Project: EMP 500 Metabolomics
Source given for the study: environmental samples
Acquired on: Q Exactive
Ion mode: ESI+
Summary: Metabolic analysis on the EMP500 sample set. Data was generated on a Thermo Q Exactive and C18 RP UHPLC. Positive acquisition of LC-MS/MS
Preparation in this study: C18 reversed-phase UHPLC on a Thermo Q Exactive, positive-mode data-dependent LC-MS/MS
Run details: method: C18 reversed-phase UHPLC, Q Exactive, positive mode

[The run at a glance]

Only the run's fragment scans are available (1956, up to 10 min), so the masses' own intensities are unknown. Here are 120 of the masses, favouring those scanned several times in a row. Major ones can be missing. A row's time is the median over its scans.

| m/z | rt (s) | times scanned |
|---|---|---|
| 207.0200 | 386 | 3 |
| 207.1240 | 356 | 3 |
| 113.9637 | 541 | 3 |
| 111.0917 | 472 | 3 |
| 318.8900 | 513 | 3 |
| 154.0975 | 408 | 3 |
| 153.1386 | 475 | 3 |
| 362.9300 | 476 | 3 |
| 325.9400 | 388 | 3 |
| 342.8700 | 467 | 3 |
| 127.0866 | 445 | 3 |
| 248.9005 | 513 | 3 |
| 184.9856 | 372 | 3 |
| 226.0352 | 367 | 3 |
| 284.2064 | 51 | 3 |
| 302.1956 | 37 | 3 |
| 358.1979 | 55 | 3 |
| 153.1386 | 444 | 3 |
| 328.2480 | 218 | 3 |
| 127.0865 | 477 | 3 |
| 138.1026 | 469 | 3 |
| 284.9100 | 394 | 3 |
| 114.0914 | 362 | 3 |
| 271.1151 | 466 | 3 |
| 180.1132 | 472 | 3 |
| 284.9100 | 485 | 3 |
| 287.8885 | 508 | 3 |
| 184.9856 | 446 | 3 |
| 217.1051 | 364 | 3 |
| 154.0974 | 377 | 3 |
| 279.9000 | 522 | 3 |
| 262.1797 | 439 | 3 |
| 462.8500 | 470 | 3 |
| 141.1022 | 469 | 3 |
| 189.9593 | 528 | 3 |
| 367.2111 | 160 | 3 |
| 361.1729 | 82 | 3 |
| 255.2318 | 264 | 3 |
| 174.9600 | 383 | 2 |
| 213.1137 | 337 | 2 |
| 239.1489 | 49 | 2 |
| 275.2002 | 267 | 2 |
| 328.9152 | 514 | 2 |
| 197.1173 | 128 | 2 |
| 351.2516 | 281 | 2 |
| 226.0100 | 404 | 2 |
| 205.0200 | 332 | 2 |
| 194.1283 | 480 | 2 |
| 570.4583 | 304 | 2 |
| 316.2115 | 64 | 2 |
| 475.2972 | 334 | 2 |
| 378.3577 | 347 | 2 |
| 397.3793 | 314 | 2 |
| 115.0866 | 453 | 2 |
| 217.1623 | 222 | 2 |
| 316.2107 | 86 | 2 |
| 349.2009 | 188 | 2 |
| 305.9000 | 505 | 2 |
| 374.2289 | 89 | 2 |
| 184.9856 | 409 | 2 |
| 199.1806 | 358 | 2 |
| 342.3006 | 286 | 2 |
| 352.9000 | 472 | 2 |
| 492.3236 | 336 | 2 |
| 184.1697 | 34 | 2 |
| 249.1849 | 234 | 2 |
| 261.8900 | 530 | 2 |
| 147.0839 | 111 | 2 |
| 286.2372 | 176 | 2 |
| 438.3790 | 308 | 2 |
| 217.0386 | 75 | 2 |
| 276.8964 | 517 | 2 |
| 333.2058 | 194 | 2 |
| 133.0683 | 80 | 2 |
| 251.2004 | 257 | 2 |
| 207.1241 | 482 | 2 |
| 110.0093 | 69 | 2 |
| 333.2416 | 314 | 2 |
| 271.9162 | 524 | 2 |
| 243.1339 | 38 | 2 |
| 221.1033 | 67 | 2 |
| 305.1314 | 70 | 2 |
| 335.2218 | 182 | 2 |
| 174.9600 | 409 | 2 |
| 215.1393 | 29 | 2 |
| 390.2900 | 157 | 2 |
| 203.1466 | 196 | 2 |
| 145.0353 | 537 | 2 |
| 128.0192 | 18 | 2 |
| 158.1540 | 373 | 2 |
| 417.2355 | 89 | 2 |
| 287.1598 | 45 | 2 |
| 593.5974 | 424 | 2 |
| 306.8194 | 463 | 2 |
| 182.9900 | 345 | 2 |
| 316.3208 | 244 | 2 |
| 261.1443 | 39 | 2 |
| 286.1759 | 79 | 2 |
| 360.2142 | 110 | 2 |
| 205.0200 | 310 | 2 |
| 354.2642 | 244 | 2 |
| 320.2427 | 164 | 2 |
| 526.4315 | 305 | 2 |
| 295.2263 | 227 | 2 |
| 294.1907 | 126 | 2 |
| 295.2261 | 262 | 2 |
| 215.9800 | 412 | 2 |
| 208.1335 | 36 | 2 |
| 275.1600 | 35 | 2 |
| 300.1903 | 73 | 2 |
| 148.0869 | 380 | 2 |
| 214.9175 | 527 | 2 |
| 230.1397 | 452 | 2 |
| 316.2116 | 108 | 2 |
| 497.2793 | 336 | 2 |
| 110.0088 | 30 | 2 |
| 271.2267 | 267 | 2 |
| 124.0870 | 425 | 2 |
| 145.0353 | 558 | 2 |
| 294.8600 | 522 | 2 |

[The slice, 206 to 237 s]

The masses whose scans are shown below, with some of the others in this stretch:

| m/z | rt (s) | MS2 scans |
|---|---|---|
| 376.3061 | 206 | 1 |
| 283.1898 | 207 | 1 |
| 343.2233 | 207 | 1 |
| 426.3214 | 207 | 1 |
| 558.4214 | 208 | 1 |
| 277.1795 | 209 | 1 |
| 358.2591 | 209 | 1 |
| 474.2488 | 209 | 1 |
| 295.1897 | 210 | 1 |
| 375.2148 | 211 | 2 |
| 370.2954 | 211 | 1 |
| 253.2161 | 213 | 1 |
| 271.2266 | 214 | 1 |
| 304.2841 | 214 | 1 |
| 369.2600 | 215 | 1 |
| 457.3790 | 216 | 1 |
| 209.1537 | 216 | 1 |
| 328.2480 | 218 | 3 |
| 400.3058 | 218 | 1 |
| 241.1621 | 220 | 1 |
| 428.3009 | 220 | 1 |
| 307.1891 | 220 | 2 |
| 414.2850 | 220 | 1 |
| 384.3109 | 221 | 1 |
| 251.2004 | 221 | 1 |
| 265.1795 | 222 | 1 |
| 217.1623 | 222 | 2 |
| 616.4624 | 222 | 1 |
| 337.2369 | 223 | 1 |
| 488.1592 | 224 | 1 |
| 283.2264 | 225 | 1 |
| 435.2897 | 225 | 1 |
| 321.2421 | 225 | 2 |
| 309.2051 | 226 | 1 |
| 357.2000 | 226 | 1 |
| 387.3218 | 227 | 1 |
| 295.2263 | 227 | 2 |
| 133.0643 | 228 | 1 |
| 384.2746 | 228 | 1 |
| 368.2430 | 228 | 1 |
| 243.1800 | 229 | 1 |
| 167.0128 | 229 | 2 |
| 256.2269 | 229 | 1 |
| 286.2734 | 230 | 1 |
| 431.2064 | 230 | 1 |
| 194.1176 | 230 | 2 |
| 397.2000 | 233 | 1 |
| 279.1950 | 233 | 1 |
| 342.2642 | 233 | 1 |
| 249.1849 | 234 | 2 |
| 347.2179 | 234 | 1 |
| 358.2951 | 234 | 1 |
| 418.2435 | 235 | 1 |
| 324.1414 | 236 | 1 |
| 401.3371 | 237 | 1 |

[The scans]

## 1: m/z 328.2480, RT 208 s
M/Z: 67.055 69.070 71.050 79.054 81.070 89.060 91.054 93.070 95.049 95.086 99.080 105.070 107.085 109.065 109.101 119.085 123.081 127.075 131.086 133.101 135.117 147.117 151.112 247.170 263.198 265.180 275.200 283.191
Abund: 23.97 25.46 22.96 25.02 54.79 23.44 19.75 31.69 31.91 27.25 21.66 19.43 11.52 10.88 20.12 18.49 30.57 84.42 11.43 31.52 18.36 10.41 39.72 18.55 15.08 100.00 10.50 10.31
C18H34NO4+; most likely C18H30O4 as [M+NH4]+. No structure assigned. Confidence 0.87.
Chance of each structure for C18H30O4 [M+NH4]+: Sterebin A, CC(=O)C=CC1C(C)(O)C(O)C(O)C2C(C)(C)CCCC21C 0.33; other 0.67
Peak formulas, by exact mass: 67.055 C5H7+; 69.070 C5H9+; 71.050 C4H7O+; 79.054 C6H7+; 81.070 C6H9+; 91.054 C7H7+; 93.070 C7H9+; 95.049 C6H7O+; 95.086 C7H11+; 99.080 C6H11O+; 105.070 C8H9+; 107.085 C8H11+; 109.065 C7H9O+; 109.101 C8H13+; 119.085 C9H11+; 123.081 C8H11O+; 127.075 C7H11O2+; 131.086 C10H11+; 133.101 C10H13+; 135.117 C10H15+; 147.117 C11H15+; 151.112 C10H15O+; 247.170 C16H23O2+; 265.180 C16H25O3+; 275.200 C18H27O2+ (2 H2O + NH3 lost); 283.191 C16H27O4+ (C2H7N lost)

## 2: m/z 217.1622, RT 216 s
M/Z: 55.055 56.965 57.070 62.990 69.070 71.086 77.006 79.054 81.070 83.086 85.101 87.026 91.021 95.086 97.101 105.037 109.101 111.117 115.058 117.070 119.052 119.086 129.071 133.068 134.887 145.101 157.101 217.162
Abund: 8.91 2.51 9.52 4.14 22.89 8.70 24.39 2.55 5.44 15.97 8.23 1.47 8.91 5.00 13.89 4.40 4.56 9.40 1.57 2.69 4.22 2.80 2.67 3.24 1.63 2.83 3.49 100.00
C12H25OS+; most likely C12H24OS as [M+H]+. No structure assigned. Confidence 0.93.
Chance of each structure for C12H24OS [M+H]+: CCCCCCCCCCCC=S=O (in silico) 0.10; other 0.90
Peak formulas, by exact mass: 55.055 C4H7+; 57.070 C4H9+; 62.990 CH3OS+; 69.070 C5H9+; 71.086 C5H11+; 77.006 C2H5OS+; 79.054 C6H7+; 81.070 C6H9+; 83.086 C6H11+; 85.101 C6H13+; 87.026 C4H7S+; 91.021 C3H7OS+; 95.086 C7H11+; 97.101 C7H13+; 105.037 C4H9OS+; 109.101 C8H13+; 111.117 C8H15+; 115.058 C6H11S+; 119.052 C5H11OS+ (C7H14 lost); 133.068 C6H13OS+ (C6H12 lost); 217.162 C12H25OS+ precursor

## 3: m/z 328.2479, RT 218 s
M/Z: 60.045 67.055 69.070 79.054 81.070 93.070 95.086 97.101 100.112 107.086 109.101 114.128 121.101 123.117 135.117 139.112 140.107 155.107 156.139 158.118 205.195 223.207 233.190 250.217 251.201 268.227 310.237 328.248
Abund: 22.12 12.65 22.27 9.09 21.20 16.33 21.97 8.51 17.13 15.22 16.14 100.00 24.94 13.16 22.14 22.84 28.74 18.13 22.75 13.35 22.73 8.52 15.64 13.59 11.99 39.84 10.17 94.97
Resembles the [M+CH3CN+H]+ spectrum of 8-hydroxy-8-(3-octyloxiran-2-yl)octanoic acid (CCCCCCCCC1OC1C(O)CCCCCCC(=O)O, m/z 356.2795); the precursor differs by -C2H4. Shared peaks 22, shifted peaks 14. So [M+CH3CN+H]+ of C16H30O4. Reads as C2H4 fewer (chain two carbons shorter). The link is tentative.
Peak formulas, by exact mass: 60.045 C2H6NO+; 67.055 C5H7+; 69.070 C5H9+; 79.054 C6H7+; 81.070 C6H9+; 93.070 C7H9+; 95.086 C7H11+; 97.101 C7H13+; 107.086 C8H11+; 109.101 C8H13+; 114.128 C7H16N+; 121.101 C9H13+; 123.117 C9H15+; 135.117 C10H15+; 139.112 C9H15O+; 140.107 C8H14NO+; 155.107 C9H15O2+; 156.139 C9H18NO+; 158.118 C8H16NO2+; 205.195 C15H25+; 223.207 C15H27O+; 233.190 C16H25O+; 250.217 C16H28NO+ (C2H6O3 lost); 251.201 C16H27O2+ (C2H7NO2 lost); 268.227 C16H30NO2+ (C2H4O2 lost); 310.237 C18H32NO3+ (H2O lost); 328.248 C18H34NO4+ precursor

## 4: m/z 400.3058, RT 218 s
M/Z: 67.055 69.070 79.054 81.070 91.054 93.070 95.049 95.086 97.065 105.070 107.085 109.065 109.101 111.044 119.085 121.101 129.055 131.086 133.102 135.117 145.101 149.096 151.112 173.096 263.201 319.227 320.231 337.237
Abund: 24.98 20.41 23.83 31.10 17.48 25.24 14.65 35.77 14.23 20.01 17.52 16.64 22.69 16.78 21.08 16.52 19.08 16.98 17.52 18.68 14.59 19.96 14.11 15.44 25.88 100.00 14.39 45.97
C22H42NO5+; most likely C22H38O5 as [M+NH4]+. No structure assigned. Confidence 0.94.
Peak formulas, by exact mass: 67.055 C5H7+; 69.070 C5H9+; 79.054 C6H7+; 81.070 C6H9+; 91.054 C7H7+; 93.070 C7H9+; 95.049 C6H7O+; 95.086 C7H11+; 97.065 C6H9O+; 105.070 C8H9+; 107.085 C8H11+; 109.065 C7H9O+; 109.101 C8H13+; 111.044 C6H7O2+; 119.085 C9H11+; 121.101 C9H13+; 129.055 C6H9O3+; 131.086 C10H11+; 133.102 C10H13+; 135.117 C10H15+; 145.101 C11H13+; 149.096 C10H13O+; 151.112 C10H15O+; 173.096 C12H13O+; 319.227 C20H31O3+; 337.237 C20H33O4+

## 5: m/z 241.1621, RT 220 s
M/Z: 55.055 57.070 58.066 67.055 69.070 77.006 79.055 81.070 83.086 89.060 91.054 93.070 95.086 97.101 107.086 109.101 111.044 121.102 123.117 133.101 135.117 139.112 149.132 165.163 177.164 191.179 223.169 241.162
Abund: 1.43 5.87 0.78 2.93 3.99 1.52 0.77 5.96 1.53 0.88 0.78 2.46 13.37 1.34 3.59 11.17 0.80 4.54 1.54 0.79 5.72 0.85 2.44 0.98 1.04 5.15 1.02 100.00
C14H25OS+; most likely C14H24OS as [M+H]+. No structure assigned. Confidence 0.86.
Peak formulas, by exact mass: 55.055 C4H7+; 57.070 C4H9+; 67.055 C5H7+; 69.070 C5H9+; 77.006 C2H5OS+; 79.055 C6H7+; 81.070 C6H9+; 83.086 C6H11+; 91.054 C7H7+; 93.070 C7H9+; 95.086 C7H11+; 97.101 C7H13+; 107.086 C8H11+; 109.101 C8H13+; 121.102 C9H13+; 123.117 C9H15+; 133.101 C10H13+; 135.117 C10H15+; 139.112 C9H15O+; 149.132 C11H17+ (C3H8OS lost); 165.163 C12H21+ (C2H4OS lost); 177.164 C13H21+ (CH4OS lost); 191.179 C14H23+ (H2OS lost); 241.162 C14H25OS+ precursor

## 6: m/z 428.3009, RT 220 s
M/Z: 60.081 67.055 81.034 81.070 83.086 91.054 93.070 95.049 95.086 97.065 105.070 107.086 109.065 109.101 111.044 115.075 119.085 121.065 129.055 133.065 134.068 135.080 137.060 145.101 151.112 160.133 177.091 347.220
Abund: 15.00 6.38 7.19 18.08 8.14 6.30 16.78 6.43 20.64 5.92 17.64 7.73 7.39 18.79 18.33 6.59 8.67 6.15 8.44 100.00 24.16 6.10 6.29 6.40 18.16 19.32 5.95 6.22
Ion formula probably C23H42NO6+. Confidence 0.59.
Peak formulas, by exact mass: 67.055 C5H7+; 81.034 C5H5O+; 81.070 C6H9+; 83.086 C6H11+; 91.054 C7H7+; 93.070 C7H9+; 95.049 C6H7O+; 95.086 C7H11+; 97.065 C6H9O+; 105.070 C8H9+; 107.086 C8H11+; 109.065 C7H9O+; 109.101 C8H13+; 111.044 C6H7O2+; 115.075 C6H11O2+; 119.085 C9H11+; 121.065 C8H9O+; 129.055 C6H9O3+; 133.065 C9H9O+; 135.080 C9H11O+; 137.060 C8H9O2+; 145.101 C11H13+; 151.112 C10H15O+; 160.133 C8H18NO2+; 177.091 C11H13O2+; 347.220 C21H31O4+

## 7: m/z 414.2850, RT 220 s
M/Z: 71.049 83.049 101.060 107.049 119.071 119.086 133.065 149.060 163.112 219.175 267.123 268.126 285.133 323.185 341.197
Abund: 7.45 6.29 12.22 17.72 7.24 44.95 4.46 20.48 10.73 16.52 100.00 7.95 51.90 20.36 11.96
Ion formula probably C22H40NO6+. Confidence 0.81.
Peak formulas, by exact mass: 71.049 C4H7O+; 83.049 C5H7O+; 101.060 C5H9O2+; 107.049 C7H7O+; 119.086 C9H11+; 133.065 C9H9O+; 149.060 C9H9O2+; 163.112 C11H15O+; 219.175 C15H23O+; 285.133 C14H21O6+; 341.197 C18H29O6+ (C4H11N lost)

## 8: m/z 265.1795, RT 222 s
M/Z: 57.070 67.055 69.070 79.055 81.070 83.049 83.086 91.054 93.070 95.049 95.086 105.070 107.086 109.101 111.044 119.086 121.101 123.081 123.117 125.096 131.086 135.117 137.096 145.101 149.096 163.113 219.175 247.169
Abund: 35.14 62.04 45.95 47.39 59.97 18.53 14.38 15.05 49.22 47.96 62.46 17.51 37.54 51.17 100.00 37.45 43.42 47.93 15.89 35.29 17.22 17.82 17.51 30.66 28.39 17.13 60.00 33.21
Level 3: related to FA 18:3;O, with -C2H6 (-30.0470 Da). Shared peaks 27, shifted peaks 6. That gives C16H24O3 ([M+H]+). The link is tentative.
Peak formulas, by exact mass: 57.070 C4H9+; 67.055 C5H7+; 69.070 C5H9+; 79.055 C6H7+; 81.070 C6H9+; 83.049 C5H7O+; 83.086 C6H11+; 91.054 C7H7+; 93.070 C7H9+; 95.049 C6H7O+; 95.086 C7H11+; 105.070 C8H9+; 107.086 C8H11+; 109.101 C8H13+; 119.086 C9H11+; 121.101 C9H13+; 123.081 C8H11O+; 123.117 C9H15+; 125.096 C8H13O+; 131.086 C10H11+; 135.117 C10H15+; 137.096 C9H13O+; 145.101 C11H13+; 149.096 C10H13O+; 163.113 C11H15O+; 247.169 C16H23O2+ (H2O lost)

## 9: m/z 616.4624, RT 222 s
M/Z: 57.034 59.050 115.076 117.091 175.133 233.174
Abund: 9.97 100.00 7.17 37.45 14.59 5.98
[M+NH4]+ of C30H62O11, probably PPG (10), CC(O)COC(C)COC(C)COC(C)COC(C)COC(C)COC(C)COC(C)COC(C)COC(C)CO. Confidence 0.81.
Chance of each structure for C30H62O11 [M+NH4]+: PPG (10), CC(O)COC(C)COC(C)COC(C)COC(C)COC(C)COC(C)COC(C)COC(C)COC(C)CO 0.81; CC(O)COC(C)COC(C)COC(C)COC(C)COCC(C)OCC(C)OCC(C)OCC(C)OCC(C)O 0.06; other 0.13
Peak formulas, by exact mass: 57.034 C3H5O+; 59.050 C3H7O+; 115.076 C6H11O2+; 117.091 C6H13O2+; 175.133 C9H19O3+; 233.174 C12H25O4+

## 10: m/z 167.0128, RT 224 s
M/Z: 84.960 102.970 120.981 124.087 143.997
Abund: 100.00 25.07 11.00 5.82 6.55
Likely inorganic or metal-containing ion. Confidence 0.80.

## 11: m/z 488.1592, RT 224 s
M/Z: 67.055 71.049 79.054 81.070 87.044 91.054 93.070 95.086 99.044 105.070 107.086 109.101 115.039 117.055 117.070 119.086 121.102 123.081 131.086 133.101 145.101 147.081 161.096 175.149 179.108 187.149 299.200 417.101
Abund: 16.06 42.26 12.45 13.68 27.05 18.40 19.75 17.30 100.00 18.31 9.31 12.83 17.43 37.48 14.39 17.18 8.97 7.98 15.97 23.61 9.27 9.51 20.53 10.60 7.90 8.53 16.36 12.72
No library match. Ranked ion formulas (unconfirmed): C21H30NO10S+, score 0.27; C17H30NO15+, score 0.26. Fragments with one fitting formula: 145.101 C11H13+, 133.101 C10H13+, 131.086 C10H11+, 123.081 C8H11O+, 121.102 C9H13+, 119.086 C9H11+, 117.070 C9H9+, 117.055 C5H9O3+, 115.039 C5H7O3+, 109.101 C8H13+, 107.086 C8H11+, 105.070 C8H9+, 95.086 C7H11+, 93.070 C7H9+, 91.054 C7H7+, 87.044 C4H7O2+, 81.070 C6H9+, 79.054 C6H7+, 67.055 C5H7+. Possible markers: 91.054 (benzyl or tropylium).

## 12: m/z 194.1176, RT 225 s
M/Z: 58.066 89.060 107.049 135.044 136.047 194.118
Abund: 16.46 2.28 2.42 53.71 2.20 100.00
C11H16NO2+; most likely C11H16NO2 as [M]+. No structure assigned. Confidence 0.87.
Chance of each structure for C11H16NO2 [M]+: (4-carboxyphenyl)methyl-trimethylazanium, C[N+](C)(C)Cc1ccc(C(=O)O)cc1 0.57; (3-carboxyphenyl)methyl-trimethylazanium, C[N+](C)(C)Cc1cccc(C(=O)O)c1 0.06; other 0.37
Peak formulas, by exact mass: 58.066 C3H8N+; 107.049 C7H7O+ (C4H9NO lost); 135.044 C8H7O2+ (C3H9N lost); 194.118 C11H16NO2+ precursor

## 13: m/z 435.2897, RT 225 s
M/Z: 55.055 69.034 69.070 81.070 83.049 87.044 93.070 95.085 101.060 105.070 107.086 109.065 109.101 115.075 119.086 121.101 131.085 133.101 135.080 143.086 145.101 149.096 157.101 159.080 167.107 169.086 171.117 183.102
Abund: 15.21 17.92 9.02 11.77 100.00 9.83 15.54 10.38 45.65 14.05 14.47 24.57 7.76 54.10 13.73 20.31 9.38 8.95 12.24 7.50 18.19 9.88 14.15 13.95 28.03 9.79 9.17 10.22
Ion formula probably C27H40NaO3+. This ion alone may not settle the call. Confidence 0.57.
Peak formulas, by exact mass: 55.055 C4H7+; 69.034 C4H5O+; 69.070 C5H9+; 81.070 C6H9+; 83.049 C5H7O+; 87.044 C4H7O2+; 93.070 C7H9+; 95.085 C7H11+; 101.060 C5H9O2+; 105.070 C8H9+; 107.086 C8H11+; 109.065 C7H9O+; 109.101 C8H13+; 115.075 C6H11O2+; 119.086 C9H11+; 121.101 C9H13+; 131.085 C10H11+; 133.101 C10H13+; 135.080 C9H11O+; 143.086 C11H11+; 145.101 C11H13+; 149.096 C10H13O+; 157.101 C12H13+; 159.080 C11H11O+; 167.107 C10H15O2+; 169.086 C9H13O3+; 171.117 C13H15+; 183.102 C10H15O3+

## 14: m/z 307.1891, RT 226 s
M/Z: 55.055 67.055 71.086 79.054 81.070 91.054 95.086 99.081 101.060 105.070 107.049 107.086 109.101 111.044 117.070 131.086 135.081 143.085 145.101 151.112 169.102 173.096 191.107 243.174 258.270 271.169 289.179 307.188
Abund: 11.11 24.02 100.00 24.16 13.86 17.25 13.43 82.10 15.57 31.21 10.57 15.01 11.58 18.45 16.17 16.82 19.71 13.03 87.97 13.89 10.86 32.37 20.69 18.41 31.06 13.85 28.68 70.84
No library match. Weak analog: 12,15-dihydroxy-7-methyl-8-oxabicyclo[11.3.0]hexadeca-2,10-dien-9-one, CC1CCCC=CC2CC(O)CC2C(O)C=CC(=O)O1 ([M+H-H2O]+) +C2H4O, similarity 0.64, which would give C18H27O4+. Ranked ion formulas (unconfirmed): C18H27O4+, score 0.86. Assuming C18H27O4+: peaks explained: 289.179 C18H25O3+, 271.169 C18H23O2+, 243.174 C17H23O+, 191.107 C12H15O2+, 173.096 C12H13O+, 151.112 C10H15O+, 145.101 C11H13+, 143.085 C11H11+, 135.081 C9H11O+, 131.086 C10H11+, 117.070 C9H9+, 111.044 C6H7O2+, 109.101 C8H13+, 107.086 C8H11+, 107.049 C7H7O+, 105.070 C8H9+, 101.060 C5H9O2+, 99.081 C6H11O+, 95.086 C7H11+, 91.054 C7H7+, 81.070 C6H9+, 79.054 C6H7+, 71.086 C5H11+, 67.055 C5H7+, 55.055 C4H7+. Mass differences fit H2O to 289.179, 2 H2O to 271.169, CH2O2 + H2O to 243.174.

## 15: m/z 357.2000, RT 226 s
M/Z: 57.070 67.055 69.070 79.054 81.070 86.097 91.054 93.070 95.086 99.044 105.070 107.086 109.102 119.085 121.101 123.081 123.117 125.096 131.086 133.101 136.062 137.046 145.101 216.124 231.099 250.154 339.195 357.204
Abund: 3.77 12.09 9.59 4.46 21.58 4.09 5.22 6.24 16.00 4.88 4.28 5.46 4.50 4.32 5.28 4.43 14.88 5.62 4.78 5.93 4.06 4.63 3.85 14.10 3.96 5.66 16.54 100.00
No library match. No formula scored well. Fragments with one fitting formula: 145.101 C11H13+, 133.101 C10H13+, 131.086 C10H11+, 123.117 C9H15+, 121.101 C9H13+, 119.085 C9H11+, 109.102 C8H13+, 107.086 C8H11+, 105.070 C8H9+, 95.086 C7H11+, 93.070 C7H9+, 91.054 C7H7+, 86.097 C5H12N+, 81.070 C6H9+, 79.054 C6H7+, 69.070 C5H9+, 67.055 C5H7+, 57.070 C4H9+. Possible markers: 91.054 (benzyl or tropylium), 86.097 (leucine or isoleucine immonium).

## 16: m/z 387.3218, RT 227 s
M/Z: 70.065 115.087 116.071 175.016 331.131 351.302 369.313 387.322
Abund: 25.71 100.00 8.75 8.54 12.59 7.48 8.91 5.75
[M+H]+ of C21H42N2O4; a weak lead is 3-hydroxyhexadecanoyl ornithine, CCCCCCCCCCCCCC(O)CC(=O)NC(CCCN)C(=O)O or something close to it. Confidence 0.54.
Peak formulas, by exact mass: 70.065 C4H8N+; 115.087 C5H11N2O+; 116.071 C5H10NO2+; 351.302 C21H39N2O2+ (2 H2O lost); 369.313 C21H41N2O3+ (H2O lost); 387.322 C21H43N2O4+ precursor

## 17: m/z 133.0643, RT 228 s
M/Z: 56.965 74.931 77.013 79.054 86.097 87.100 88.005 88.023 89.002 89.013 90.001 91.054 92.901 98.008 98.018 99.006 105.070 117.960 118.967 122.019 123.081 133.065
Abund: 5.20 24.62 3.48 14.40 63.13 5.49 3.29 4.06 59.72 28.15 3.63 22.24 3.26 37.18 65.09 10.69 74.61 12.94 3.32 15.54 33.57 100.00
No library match. No formula scored well. Mass differences fit CO to 105.070, C2H2O to 91.054. Fragments with one fitting formula: 105.070 C8H9+, 91.054 C7H7+, 86.097 C5H12N+, 79.054 C6H7+. Possible markers: 91.054 (benzyl or tropylium), 86.097 (leucine or isoleucine immonium).

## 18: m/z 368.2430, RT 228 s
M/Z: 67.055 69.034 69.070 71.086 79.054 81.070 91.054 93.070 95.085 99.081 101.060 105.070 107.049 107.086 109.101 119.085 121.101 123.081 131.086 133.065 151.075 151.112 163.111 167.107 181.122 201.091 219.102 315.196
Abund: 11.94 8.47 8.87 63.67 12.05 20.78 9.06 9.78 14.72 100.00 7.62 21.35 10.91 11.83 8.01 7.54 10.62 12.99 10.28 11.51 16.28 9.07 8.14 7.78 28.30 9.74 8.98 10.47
C20H34NO5+; most likely C20H30O5 as [M+NH4]+. No structure assigned. Confidence 0.89.
Peak formulas, by exact mass: 67.055 C5H7+; 69.034 C4H5O+; 69.070 C5H9+; 71.086 C5H11+; 79.054 C6H7+; 81.070 C6H9+; 91.054 C7H7+; 93.070 C7H9+; 95.085 C7H11+; 99.081 C6H11O+; 101.060 C5H9O2+; 105.070 C8H9+; 107.049 C7H7O+; 107.086 C8H11+; 109.101 C8H13+; 119.085 C9H11+; 121.101 C9H13+; 123.081 C8H11O+; 131.086 C10H11+; 133.065 C9H9O+; 151.075 C9H11O2+; 151.112 C10H15O+; 163.111 C11H15O+; 167.107 C10H15O2+; 181.122 C11H17O2+; 201.091 C13H13O2+; 315.196 C20H27O3+ (2 H2O + NH3 lost)

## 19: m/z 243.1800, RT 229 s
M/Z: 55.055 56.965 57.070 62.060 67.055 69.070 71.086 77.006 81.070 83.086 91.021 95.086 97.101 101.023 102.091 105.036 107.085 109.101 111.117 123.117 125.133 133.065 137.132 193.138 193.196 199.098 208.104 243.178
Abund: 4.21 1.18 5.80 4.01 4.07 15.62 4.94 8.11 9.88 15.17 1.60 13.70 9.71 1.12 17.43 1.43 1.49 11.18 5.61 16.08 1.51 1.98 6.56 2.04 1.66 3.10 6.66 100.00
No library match. No formula scored well. Fragments with one fitting formula: 69.070 C5H9+, 67.055 C5H7+, 62.060 C2H8NO+, 57.070 C4H9+, 55.055 C4H7+.

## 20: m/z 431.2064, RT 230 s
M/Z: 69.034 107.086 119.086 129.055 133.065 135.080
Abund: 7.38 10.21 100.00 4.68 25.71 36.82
Ion formula probably C24H31O7+. Confidence 0.58.
Peak formulas, by exact mass: 69.034 C4H5O+; 107.086 C8H11+; 119.086 C9H11+; 129.055 C6H9O3+; 133.065 C9H9O+; 135.080 C9H11O+

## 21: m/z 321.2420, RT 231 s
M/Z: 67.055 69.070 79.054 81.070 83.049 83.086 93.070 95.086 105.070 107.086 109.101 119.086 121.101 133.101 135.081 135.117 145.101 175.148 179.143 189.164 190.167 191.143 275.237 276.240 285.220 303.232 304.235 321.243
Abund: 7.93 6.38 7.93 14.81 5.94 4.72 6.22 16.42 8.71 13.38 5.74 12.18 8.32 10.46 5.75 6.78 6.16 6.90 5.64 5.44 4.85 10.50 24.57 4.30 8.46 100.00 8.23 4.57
[M+H]+ of C20H32O3; a weak lead is 12,15-Epoxy-13,14-dimethyloctadeca-12,14,16-trienoic acid, CC=Cc1oc(CCCCCCCCCCC(=O)O)c(C)c1C or something close to it. Confidence 0.55.
Peak formulas, by exact mass: 67.055 C5H7+; 69.070 C5H9+; 79.054 C6H7+; 81.070 C6H9+; 83.049 C5H7O+; 83.086 C6H11+; 93.070 C7H9+; 95.086 C7H11+; 105.070 C8H9+; 107.086 C8H11+; 109.101 C8H13+; 119.086 C9H11+; 121.101 C9H13+; 133.101 C10H13+; 135.081 C9H11O+; 135.117 C10H15+; 145.101 C11H13+; 175.148 C13H19+; 179.143 C12H19O+; 189.164 C14H21+; 191.143 C13H19O+; 275.237 C19H31O+ (CH2O2 lost); 303.232 C20H31O2+ (H2O lost); 321.243 C20H33O3+ precursor

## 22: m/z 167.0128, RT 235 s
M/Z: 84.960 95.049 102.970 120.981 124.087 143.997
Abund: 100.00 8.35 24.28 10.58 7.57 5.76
Reads as calcium adduct ion (CaC5H7N2O2+). Confidence 0.89.

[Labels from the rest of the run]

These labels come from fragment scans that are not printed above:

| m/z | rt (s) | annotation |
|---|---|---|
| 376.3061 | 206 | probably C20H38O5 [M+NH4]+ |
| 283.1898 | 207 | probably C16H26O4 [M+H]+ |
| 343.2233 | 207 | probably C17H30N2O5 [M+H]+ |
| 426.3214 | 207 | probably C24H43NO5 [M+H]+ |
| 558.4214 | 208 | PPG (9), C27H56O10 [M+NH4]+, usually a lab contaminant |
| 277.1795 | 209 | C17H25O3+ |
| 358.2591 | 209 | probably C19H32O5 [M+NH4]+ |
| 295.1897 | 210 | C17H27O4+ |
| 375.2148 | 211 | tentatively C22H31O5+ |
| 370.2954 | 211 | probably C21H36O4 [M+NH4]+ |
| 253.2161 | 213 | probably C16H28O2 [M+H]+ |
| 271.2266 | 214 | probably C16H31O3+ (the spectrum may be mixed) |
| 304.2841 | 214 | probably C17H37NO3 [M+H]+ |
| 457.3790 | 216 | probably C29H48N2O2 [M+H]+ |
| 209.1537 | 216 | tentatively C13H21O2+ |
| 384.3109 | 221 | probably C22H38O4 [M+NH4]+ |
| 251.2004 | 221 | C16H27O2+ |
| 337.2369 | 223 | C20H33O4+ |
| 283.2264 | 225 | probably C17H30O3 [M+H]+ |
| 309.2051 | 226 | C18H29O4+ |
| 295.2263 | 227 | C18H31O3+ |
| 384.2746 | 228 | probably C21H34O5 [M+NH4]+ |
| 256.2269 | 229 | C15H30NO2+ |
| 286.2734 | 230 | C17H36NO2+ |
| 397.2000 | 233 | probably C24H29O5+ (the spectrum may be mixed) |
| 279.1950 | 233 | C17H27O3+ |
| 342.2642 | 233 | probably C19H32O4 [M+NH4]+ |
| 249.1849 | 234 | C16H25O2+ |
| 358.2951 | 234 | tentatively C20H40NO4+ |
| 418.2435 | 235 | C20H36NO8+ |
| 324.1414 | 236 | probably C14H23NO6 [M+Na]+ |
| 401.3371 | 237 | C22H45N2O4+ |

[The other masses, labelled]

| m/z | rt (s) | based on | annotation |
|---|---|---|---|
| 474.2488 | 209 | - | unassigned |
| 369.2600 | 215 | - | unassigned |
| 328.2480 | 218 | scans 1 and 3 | probably C18H30O4 [M+NH4]+ |
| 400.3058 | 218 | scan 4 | probably C22H38O5 [M+NH4]+ |
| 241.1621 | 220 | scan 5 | probably C14H24OS [M+H]+ |
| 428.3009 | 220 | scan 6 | tentatively C23H42NO6+ |
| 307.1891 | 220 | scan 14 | unassigned |
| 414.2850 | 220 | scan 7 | tentatively C22H40NO6+ |
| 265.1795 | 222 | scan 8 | probably C16H24O3 [M+H]+ |
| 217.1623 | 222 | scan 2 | probably C12H24OS [M+H]+ |
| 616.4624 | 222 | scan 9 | likely PPG (10), C30H62O11 [M+NH4]+, usually a lab contaminant |
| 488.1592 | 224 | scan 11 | unassigned |
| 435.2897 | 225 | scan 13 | tentatively C27H40NaO3+ |
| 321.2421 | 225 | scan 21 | tentatively 12,15-Epoxy-13,14-dimethyloctadeca-12,14,16-trienoic acid or an isomer, C20H32O3 [M+H]+ |
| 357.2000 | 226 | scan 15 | unassigned |
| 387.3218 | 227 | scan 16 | tentatively 3-hydroxyhexadecanoyl ornithine or an isomer, C21H42N2O4 [M+H]+ |
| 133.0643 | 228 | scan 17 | unassigned |
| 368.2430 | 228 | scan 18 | probably C20H30O5 [M+NH4]+ |
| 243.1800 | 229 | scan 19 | unassigned |
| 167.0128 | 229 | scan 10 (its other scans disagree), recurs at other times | probably an inorganic or metal-containing ion (perhaps background, or a peak's tail) |
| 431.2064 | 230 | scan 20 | tentatively C24H31O7+ |
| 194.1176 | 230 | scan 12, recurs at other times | probably C11H16NO2 [M]+ (perhaps background, or a peak's tail) |
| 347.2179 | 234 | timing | probably [M+Na]+ of the molecule that gives 342.2642 (C19H32O4) |

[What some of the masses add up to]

- At 233 s, 2 masses probably come from one molecule, C19H32O4: 342.2642 [M+NH4]+ and 347.2179 [M+Na]+.